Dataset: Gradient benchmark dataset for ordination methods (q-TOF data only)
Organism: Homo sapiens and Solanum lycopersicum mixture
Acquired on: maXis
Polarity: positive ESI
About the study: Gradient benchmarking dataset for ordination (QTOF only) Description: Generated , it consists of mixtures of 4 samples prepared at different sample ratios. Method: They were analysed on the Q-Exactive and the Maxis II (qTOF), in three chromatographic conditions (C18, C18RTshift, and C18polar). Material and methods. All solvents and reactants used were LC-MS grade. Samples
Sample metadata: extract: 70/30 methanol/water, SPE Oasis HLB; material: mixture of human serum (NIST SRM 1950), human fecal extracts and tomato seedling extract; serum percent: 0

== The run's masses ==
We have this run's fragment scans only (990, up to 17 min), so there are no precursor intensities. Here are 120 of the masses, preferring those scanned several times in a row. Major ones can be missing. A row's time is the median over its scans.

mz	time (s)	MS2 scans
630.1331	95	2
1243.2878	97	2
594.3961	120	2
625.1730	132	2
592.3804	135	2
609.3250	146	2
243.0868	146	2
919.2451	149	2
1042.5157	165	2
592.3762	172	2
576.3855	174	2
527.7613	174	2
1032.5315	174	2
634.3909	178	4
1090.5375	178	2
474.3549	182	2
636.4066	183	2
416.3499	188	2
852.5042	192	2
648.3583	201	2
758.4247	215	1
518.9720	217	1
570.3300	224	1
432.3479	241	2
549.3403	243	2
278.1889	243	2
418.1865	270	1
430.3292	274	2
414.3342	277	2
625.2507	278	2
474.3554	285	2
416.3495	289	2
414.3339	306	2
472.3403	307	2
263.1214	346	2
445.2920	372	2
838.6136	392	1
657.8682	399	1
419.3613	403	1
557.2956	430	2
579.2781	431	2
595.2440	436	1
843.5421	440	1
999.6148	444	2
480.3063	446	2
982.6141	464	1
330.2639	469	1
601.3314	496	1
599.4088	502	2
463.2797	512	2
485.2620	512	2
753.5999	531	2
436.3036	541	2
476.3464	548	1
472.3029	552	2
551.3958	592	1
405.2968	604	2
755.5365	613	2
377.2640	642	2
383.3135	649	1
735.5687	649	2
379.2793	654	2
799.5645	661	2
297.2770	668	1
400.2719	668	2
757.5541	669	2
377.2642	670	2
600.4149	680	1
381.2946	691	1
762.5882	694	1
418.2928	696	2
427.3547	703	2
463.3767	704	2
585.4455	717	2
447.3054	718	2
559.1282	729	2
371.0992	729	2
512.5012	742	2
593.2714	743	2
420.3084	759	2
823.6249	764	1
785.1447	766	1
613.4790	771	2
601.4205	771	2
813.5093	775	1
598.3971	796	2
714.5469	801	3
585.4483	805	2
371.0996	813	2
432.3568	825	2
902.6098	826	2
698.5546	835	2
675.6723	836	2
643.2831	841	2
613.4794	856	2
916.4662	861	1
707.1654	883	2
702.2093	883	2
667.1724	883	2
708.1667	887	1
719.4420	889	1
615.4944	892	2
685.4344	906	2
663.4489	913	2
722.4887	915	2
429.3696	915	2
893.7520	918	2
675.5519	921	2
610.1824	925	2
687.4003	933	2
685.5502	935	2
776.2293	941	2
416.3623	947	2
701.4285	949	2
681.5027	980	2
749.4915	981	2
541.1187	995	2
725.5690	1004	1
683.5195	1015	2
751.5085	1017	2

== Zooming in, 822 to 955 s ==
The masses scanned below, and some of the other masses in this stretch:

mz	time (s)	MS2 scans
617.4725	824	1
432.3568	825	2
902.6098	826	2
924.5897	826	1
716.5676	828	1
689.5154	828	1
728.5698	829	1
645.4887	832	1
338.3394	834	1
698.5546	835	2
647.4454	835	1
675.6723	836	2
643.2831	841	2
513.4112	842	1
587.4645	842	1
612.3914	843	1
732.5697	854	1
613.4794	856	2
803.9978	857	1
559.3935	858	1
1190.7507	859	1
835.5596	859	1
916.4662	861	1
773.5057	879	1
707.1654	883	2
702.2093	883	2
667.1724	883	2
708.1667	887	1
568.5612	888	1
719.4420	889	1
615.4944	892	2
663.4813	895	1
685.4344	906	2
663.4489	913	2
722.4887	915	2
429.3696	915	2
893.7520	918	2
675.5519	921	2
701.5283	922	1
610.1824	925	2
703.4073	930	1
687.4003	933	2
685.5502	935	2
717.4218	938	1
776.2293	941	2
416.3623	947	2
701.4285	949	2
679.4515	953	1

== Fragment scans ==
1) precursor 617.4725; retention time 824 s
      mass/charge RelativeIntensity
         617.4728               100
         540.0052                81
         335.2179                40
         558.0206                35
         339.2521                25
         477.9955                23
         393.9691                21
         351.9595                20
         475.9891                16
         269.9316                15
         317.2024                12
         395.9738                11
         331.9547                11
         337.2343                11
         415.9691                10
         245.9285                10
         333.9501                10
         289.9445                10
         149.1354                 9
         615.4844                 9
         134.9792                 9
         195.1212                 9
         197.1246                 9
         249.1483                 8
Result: Tentative composition C36H66NaO6+. A better scan would help confirm this. Some main peaks are unassigned, so the spectrum may be mixed.

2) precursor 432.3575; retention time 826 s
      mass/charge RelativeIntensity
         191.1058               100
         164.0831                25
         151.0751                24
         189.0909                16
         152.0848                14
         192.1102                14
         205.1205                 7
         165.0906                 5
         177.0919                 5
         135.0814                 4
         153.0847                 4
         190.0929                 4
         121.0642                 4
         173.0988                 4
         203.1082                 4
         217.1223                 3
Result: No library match. Tentative formulas, best first: C24H51NO3P+ 0.09.

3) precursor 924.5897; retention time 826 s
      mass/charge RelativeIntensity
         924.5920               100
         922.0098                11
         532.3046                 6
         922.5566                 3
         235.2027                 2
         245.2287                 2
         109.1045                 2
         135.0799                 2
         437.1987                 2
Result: Tentative composition C50H87NO12P+. A better scan would help confirm this.

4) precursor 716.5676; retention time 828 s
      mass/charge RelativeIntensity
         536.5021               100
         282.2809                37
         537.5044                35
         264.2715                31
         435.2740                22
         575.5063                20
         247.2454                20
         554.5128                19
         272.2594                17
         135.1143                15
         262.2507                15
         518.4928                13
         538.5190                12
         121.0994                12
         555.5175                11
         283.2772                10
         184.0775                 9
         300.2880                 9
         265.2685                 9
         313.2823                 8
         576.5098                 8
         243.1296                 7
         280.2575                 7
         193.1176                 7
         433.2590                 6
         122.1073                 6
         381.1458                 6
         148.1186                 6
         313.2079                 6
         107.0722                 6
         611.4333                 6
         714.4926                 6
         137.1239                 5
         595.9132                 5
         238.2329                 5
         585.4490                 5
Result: Likely formula C40H77NO9 ([M+H]+, ion C40H78NO9+). A better scan would help confirm this. Estimated probability 0.71.
Peaks: m/z 585.4490 C37H61O5+; m/z 554.5128 C34H68NO4+; m/z 538.5190 C34H68NO3+; m/z 536.5021 C34H66NO3+; m/z 518.4928 C34H64NO2+; m/z 300.2880 C18H38NO2+; m/z 272.2594 C16H34NO2+

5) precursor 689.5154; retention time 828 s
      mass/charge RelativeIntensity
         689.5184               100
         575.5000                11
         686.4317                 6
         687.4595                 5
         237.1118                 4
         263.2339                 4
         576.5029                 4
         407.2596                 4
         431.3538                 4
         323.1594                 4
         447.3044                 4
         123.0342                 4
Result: Tentative composition C37H74N2O7P+. A better scan would help confirm this.

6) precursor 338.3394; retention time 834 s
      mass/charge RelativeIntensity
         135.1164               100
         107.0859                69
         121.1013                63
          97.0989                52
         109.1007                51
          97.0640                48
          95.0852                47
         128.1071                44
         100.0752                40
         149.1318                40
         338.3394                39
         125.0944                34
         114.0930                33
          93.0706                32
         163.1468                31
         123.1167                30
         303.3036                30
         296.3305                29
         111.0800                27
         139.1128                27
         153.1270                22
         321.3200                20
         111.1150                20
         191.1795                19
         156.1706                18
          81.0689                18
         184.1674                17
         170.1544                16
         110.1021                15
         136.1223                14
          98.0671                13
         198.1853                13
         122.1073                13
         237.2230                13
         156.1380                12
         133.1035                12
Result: Likely formula C22H43NO ([M+H]+, ion C22H44NO+). Estimated probability 0.97. Class: Fatty Acyls.
Peaks: m/z 338.3394 precursor; m/z 303.3036 C22H39+ (loss of H2O + NH3); m/z 296.3305 C20H42N+ (loss of C2H2O); m/z 198.1853 C12H24NO+; m/z 170.1544 C10H20NO+; m/z 156.1380 C9H18NO+; m/z 153.1270 C10H17O+; m/z 149.1318 C11H17+; m/z 135.1164 C10H15+; m/z 128.1071 C7H14NO+; m/z 123.1167 C9H15+; m/z 121.1013 C9H13+; m/z 111.0800 C7H11O+; m/z 109.1007 C8H13+; m/z 107.0859 C8H11+; m/z 100.0752 C5H10NO+; m/z 97.0640 C6H9O+; m/z 95.0852 C7H11+; m/z 93.0706 C7H9+; m/z 81.0689 C6H9+

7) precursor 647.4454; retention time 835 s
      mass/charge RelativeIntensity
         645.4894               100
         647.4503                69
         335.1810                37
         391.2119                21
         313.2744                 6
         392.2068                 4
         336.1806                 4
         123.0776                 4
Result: Tentative composition C36H64NaO8+. A better scan would help confirm this.

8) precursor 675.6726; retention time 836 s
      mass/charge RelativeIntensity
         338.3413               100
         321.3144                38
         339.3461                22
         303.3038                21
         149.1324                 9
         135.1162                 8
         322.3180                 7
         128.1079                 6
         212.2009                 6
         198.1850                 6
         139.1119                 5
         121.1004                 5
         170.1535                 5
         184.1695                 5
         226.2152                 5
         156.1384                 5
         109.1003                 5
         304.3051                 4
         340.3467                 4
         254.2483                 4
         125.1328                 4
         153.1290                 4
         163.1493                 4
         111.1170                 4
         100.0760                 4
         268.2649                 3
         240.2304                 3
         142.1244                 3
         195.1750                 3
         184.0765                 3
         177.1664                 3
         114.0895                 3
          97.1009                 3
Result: Appears at about the same time as scan 6, and the two masses fit one molecule, C22H43NO, as [M+H]+ there and [2M+H]+ here. So this ion is probably C44H87N2O2+.
Peaks: m/z 338.3413 C22H44NO+; m/z 321.3144 C22H41O+; m/z 303.3038 C22H39+; m/z 254.2483 C16H32NO+; m/z 226.2152 C14H28NO+; m/z 212.2009 C13H26NO+; m/z 198.1850 C12H24NO+; m/z 184.1695 C11H22NO+; m/z 170.1535 C10H20NO+; m/z 156.1384 C9H18NO+; m/z 149.1324 C11H17+; m/z 139.1119 C9H15O+; m/z 135.1162 C10H15+; m/z 121.1004 C9H13+; m/z 109.1003 C8H13+

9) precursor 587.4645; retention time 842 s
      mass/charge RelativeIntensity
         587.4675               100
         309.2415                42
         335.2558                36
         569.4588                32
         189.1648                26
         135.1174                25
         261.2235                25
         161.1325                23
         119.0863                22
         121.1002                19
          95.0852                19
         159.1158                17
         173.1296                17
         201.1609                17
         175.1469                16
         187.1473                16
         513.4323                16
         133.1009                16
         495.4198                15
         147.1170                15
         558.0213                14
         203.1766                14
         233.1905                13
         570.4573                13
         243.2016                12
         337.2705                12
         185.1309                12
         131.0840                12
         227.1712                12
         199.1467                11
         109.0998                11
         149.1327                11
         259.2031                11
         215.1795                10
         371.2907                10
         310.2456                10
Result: Tentative composition C37H63O5+.
Peaks: m/z 587.4675 precursor; m/z 513.4323 C34H57O3+ (loss of C3H6O2); m/z 495.4198 C34H55O2+ (loss of C3H8O3); m/z 335.2558 C21H35O3+; m/z 309.2415 C19H33O3+; m/z 233.1905 C16H25O+; m/z 215.1795 C16H23+; m/z 187.1473 C14H19+; m/z 161.1325 C12H17+; m/z 159.1158 C12H15+; m/z 149.1327 C11H17+; m/z 147.1170 C11H15+; m/z 135.1174 C10H15+; m/z 133.1009 C10H13+; m/z 121.1002 C9H13+; m/z 119.0863 C9H11+; m/z 95.0852 C7H11+

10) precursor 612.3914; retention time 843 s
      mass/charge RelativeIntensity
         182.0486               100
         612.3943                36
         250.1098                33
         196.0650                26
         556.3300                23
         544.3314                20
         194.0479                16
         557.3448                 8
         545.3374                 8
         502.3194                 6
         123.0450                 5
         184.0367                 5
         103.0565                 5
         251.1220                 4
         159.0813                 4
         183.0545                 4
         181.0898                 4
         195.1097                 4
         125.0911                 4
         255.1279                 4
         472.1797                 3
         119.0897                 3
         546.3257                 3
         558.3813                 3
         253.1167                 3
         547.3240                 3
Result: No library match. Formula: undetermined. Losses from the precursor: C4H8 to 556.3300, C5H8 to 544.3314.

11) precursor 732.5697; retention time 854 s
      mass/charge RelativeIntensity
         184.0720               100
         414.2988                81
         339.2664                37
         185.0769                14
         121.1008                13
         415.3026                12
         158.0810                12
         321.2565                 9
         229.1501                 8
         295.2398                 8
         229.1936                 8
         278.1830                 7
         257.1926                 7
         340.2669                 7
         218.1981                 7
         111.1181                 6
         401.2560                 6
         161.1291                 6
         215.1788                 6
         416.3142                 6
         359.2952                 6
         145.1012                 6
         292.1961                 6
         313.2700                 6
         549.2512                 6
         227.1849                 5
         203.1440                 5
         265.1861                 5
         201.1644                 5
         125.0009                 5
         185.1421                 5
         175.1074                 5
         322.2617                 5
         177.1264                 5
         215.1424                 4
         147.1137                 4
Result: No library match. Formula: undetermined. Fragments with one fitting formula: 158.0810 C7H12NO3+, 145.1012 C11H13+, 121.1008 C9H13+.

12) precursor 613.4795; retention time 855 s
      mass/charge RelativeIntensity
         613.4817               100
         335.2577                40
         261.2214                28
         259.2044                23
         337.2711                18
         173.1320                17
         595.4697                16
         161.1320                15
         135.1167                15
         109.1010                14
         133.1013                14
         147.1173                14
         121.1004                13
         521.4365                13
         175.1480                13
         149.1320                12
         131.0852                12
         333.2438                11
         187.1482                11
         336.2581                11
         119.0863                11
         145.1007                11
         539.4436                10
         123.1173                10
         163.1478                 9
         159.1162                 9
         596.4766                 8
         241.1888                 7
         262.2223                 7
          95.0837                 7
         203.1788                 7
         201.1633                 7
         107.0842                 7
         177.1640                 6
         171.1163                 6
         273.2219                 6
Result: Likely formula C39H64O5 ([M+H]+, ion C39H65O5+). Estimated probability 0.93. Class: Glycerolipids.
Peaks: m/z 613.4817 precursor; m/z 596.4766 C39H64O4+•; m/z 595.4697 C39H63O4+ (loss of H2O); m/z 539.4436 C36H59O3+ (loss of C3H6O2); m/z 521.4365 C36H57O2+ (loss of C3H8O3); m/z 335.2577 C21H35O3+; m/z 273.2219 C19H29O+; m/z 261.2214 C18H29O+; m/z 259.2044 C18H27O+; m/z 203.1788 C15H23+; m/z 201.1633 C15H21+; m/z 187.1482 C14H19+; m/z 177.1640 C13H21+; m/z 175.1480 C13H19+; m/z 173.1320 C13H17+; m/z 171.1163 C13H15+; m/z 163.1478 C12H19+; m/z 161.1320 C12H17+; m/z 159.1162 C12H15+; m/z 149.1320 C11H17+; m/z 147.1173 C11H15+; m/z 145.1007 C11H13+; m/z 135.1167 C10H15+; m/z 133.1013 C10H13+; m/z 131.0852 C10H11+; m/z 123.1173 C9H15+; m/z 121.1004 C9H13+; m/z 119.0863 C9H11+; m/z 109.1010 C8H13+

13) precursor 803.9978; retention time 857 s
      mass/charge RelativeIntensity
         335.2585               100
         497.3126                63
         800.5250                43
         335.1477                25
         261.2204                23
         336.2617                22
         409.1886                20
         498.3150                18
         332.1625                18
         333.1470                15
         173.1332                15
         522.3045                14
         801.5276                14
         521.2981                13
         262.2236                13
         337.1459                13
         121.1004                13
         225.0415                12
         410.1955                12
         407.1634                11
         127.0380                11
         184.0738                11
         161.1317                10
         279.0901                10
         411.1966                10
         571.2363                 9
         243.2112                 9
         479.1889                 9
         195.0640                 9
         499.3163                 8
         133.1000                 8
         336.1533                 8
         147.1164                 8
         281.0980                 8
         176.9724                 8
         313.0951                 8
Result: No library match. Formula: undetermined. Fragments with one fitting formula: 161.1317 C12H17+, 147.1164 C11H15+, 121.1004 C9H13+.

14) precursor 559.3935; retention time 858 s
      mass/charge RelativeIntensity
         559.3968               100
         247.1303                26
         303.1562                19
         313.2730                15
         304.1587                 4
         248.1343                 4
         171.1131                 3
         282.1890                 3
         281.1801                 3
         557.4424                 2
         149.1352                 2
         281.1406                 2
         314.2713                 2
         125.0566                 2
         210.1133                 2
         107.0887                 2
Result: Tentative composition C32H56NaO6+.
Peaks: m/z 559.3968 precursor; m/z 313.2730 C19H37O3+; m/z 303.1562 C16H24NaO4+; m/z 247.1303 C13H20NaO3+; m/z 125.0566 C5H10NaO2+

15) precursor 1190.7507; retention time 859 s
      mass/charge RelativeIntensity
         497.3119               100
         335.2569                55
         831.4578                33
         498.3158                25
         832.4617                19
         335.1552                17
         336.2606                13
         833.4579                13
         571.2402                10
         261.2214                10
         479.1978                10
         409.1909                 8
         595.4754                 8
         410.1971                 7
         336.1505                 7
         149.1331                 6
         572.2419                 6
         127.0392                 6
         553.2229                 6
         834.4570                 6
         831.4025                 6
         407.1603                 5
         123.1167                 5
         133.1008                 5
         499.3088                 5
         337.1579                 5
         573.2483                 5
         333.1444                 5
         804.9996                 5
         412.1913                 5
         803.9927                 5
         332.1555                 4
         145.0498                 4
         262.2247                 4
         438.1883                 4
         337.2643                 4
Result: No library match. Formula: undetermined. Fragments with one fitting formula: 149.1331 C11H17+, 133.1008 C10H13+, 127.0392 C6H7O3+, 123.1167 C9H15+.

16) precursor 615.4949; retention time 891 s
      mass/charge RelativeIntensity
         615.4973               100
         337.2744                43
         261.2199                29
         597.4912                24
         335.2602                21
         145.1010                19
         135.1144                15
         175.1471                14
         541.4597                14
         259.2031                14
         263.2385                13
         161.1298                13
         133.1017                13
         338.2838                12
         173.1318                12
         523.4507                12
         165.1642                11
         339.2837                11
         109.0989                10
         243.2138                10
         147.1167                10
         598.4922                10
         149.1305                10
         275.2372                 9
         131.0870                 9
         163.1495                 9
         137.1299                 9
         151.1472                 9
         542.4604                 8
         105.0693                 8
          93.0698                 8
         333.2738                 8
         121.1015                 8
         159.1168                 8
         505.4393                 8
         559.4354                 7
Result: Tentative composition C39H67O5+.
Peaks: m/z 615.4973 precursor; m/z 559.4354 C35H59O5+ (loss of C4H8); m/z 541.4597 C36H61O3+ (loss of C3H6O2); m/z 523.4507 C36H59O2+ (loss of C3H8O3); m/z 505.4393 C36H57O+; m/z 337.2744 C21H37O3+; m/z 275.2372 C19H31O+; m/z 261.2199 C18H29O+; m/z 175.1471 C13H19+; m/z 173.1318 C13H17+; m/z 165.1642 C12H21+; m/z 159.1168 C12H15+; m/z 151.1472 C11H19+; m/z 147.1167 C11H15+; m/z 145.1010 C11H13+; m/z 133.1017 C10H13+; m/z 121.1015 C9H13+; m/z 105.0693 C8H9+; m/z 93.0698 C7H9+

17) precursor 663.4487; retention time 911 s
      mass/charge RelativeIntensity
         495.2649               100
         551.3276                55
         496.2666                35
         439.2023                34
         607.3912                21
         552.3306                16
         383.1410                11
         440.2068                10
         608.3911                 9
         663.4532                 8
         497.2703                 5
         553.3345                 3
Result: Putatively Tris(2,4-di-tert-butylphenyl)phosphate (C42H63O4P, [M+H]+): CC(C)(C)c1ccc(OP(=O)(Oc2ccc(C(C)(C)C)cc2C(C)(C)C)Oc2ccc(C(C)(C)C)cc2C(C)(C)C)c(C(C)(C)C)c1. (Organic acids and derivatives > Organic phosphoric acids and derivatives).
Peaks: m/z 663.4532 precursor; m/z 607.3912 C38H56O4P+ (loss of C4H8); m/z 551.3276 C34H48O4P+; m/z 495.2649 C30H40O4P+; m/z 439.2023 C26H32O4P+; m/z 383.1410 C22H24O4P+

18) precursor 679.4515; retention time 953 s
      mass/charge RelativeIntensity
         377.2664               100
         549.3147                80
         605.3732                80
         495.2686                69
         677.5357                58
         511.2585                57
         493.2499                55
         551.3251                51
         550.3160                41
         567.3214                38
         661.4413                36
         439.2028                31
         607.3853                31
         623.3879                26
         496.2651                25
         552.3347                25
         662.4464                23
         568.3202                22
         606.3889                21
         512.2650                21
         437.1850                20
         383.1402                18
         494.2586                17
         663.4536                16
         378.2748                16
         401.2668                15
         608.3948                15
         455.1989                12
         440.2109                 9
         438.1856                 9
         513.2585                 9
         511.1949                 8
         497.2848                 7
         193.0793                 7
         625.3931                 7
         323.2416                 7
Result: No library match. Tentative formulas, best first: C37H63N2O9+ 0.23. Losses from the precursor: H2O to 661.4413.

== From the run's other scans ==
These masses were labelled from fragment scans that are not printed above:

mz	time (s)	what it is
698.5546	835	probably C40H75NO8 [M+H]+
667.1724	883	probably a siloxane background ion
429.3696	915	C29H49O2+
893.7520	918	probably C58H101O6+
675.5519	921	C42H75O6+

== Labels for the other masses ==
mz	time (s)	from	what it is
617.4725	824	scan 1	tentatively C36H66NaO6+ (the spectrum may be mixed)
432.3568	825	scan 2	no label
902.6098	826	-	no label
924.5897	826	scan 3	tentatively C50H87NO12P+
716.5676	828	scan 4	probably C40H77NO9 [M+H]+
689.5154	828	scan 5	tentatively C37H74N2O7P+
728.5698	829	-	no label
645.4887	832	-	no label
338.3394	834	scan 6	probably C22H43NO [M+H]+
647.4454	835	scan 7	tentatively C36H64NaO8+
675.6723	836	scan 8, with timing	probably [2M+H]+ of the molecule that gives 338.3394 (C22H43NO)
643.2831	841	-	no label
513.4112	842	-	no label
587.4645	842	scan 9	tentatively C37H63O5+
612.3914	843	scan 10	no label
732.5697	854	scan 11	no label
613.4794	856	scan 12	probably C39H64O5 [M+H]+
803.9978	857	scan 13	no label
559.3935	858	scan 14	tentatively C32H56NaO6+
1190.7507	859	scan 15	no label
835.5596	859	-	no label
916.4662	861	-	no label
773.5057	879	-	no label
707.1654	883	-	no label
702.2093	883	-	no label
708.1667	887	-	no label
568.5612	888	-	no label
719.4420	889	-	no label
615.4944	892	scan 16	tentatively C39H67O5+
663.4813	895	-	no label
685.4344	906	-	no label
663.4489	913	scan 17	putatively Tris(2,4-di-tert-butylphenyl)phosphate, C42H63O4P [M+H]+, usually a lab contaminant
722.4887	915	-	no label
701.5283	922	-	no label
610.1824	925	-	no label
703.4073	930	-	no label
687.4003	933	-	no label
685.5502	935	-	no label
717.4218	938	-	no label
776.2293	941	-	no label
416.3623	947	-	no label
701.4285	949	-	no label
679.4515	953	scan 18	no label

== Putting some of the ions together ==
- At 834 s, 2 masses probably come from one molecule, C22H43NO: 338.3394 [M+H]+ and 675.6723 [2M+H]+.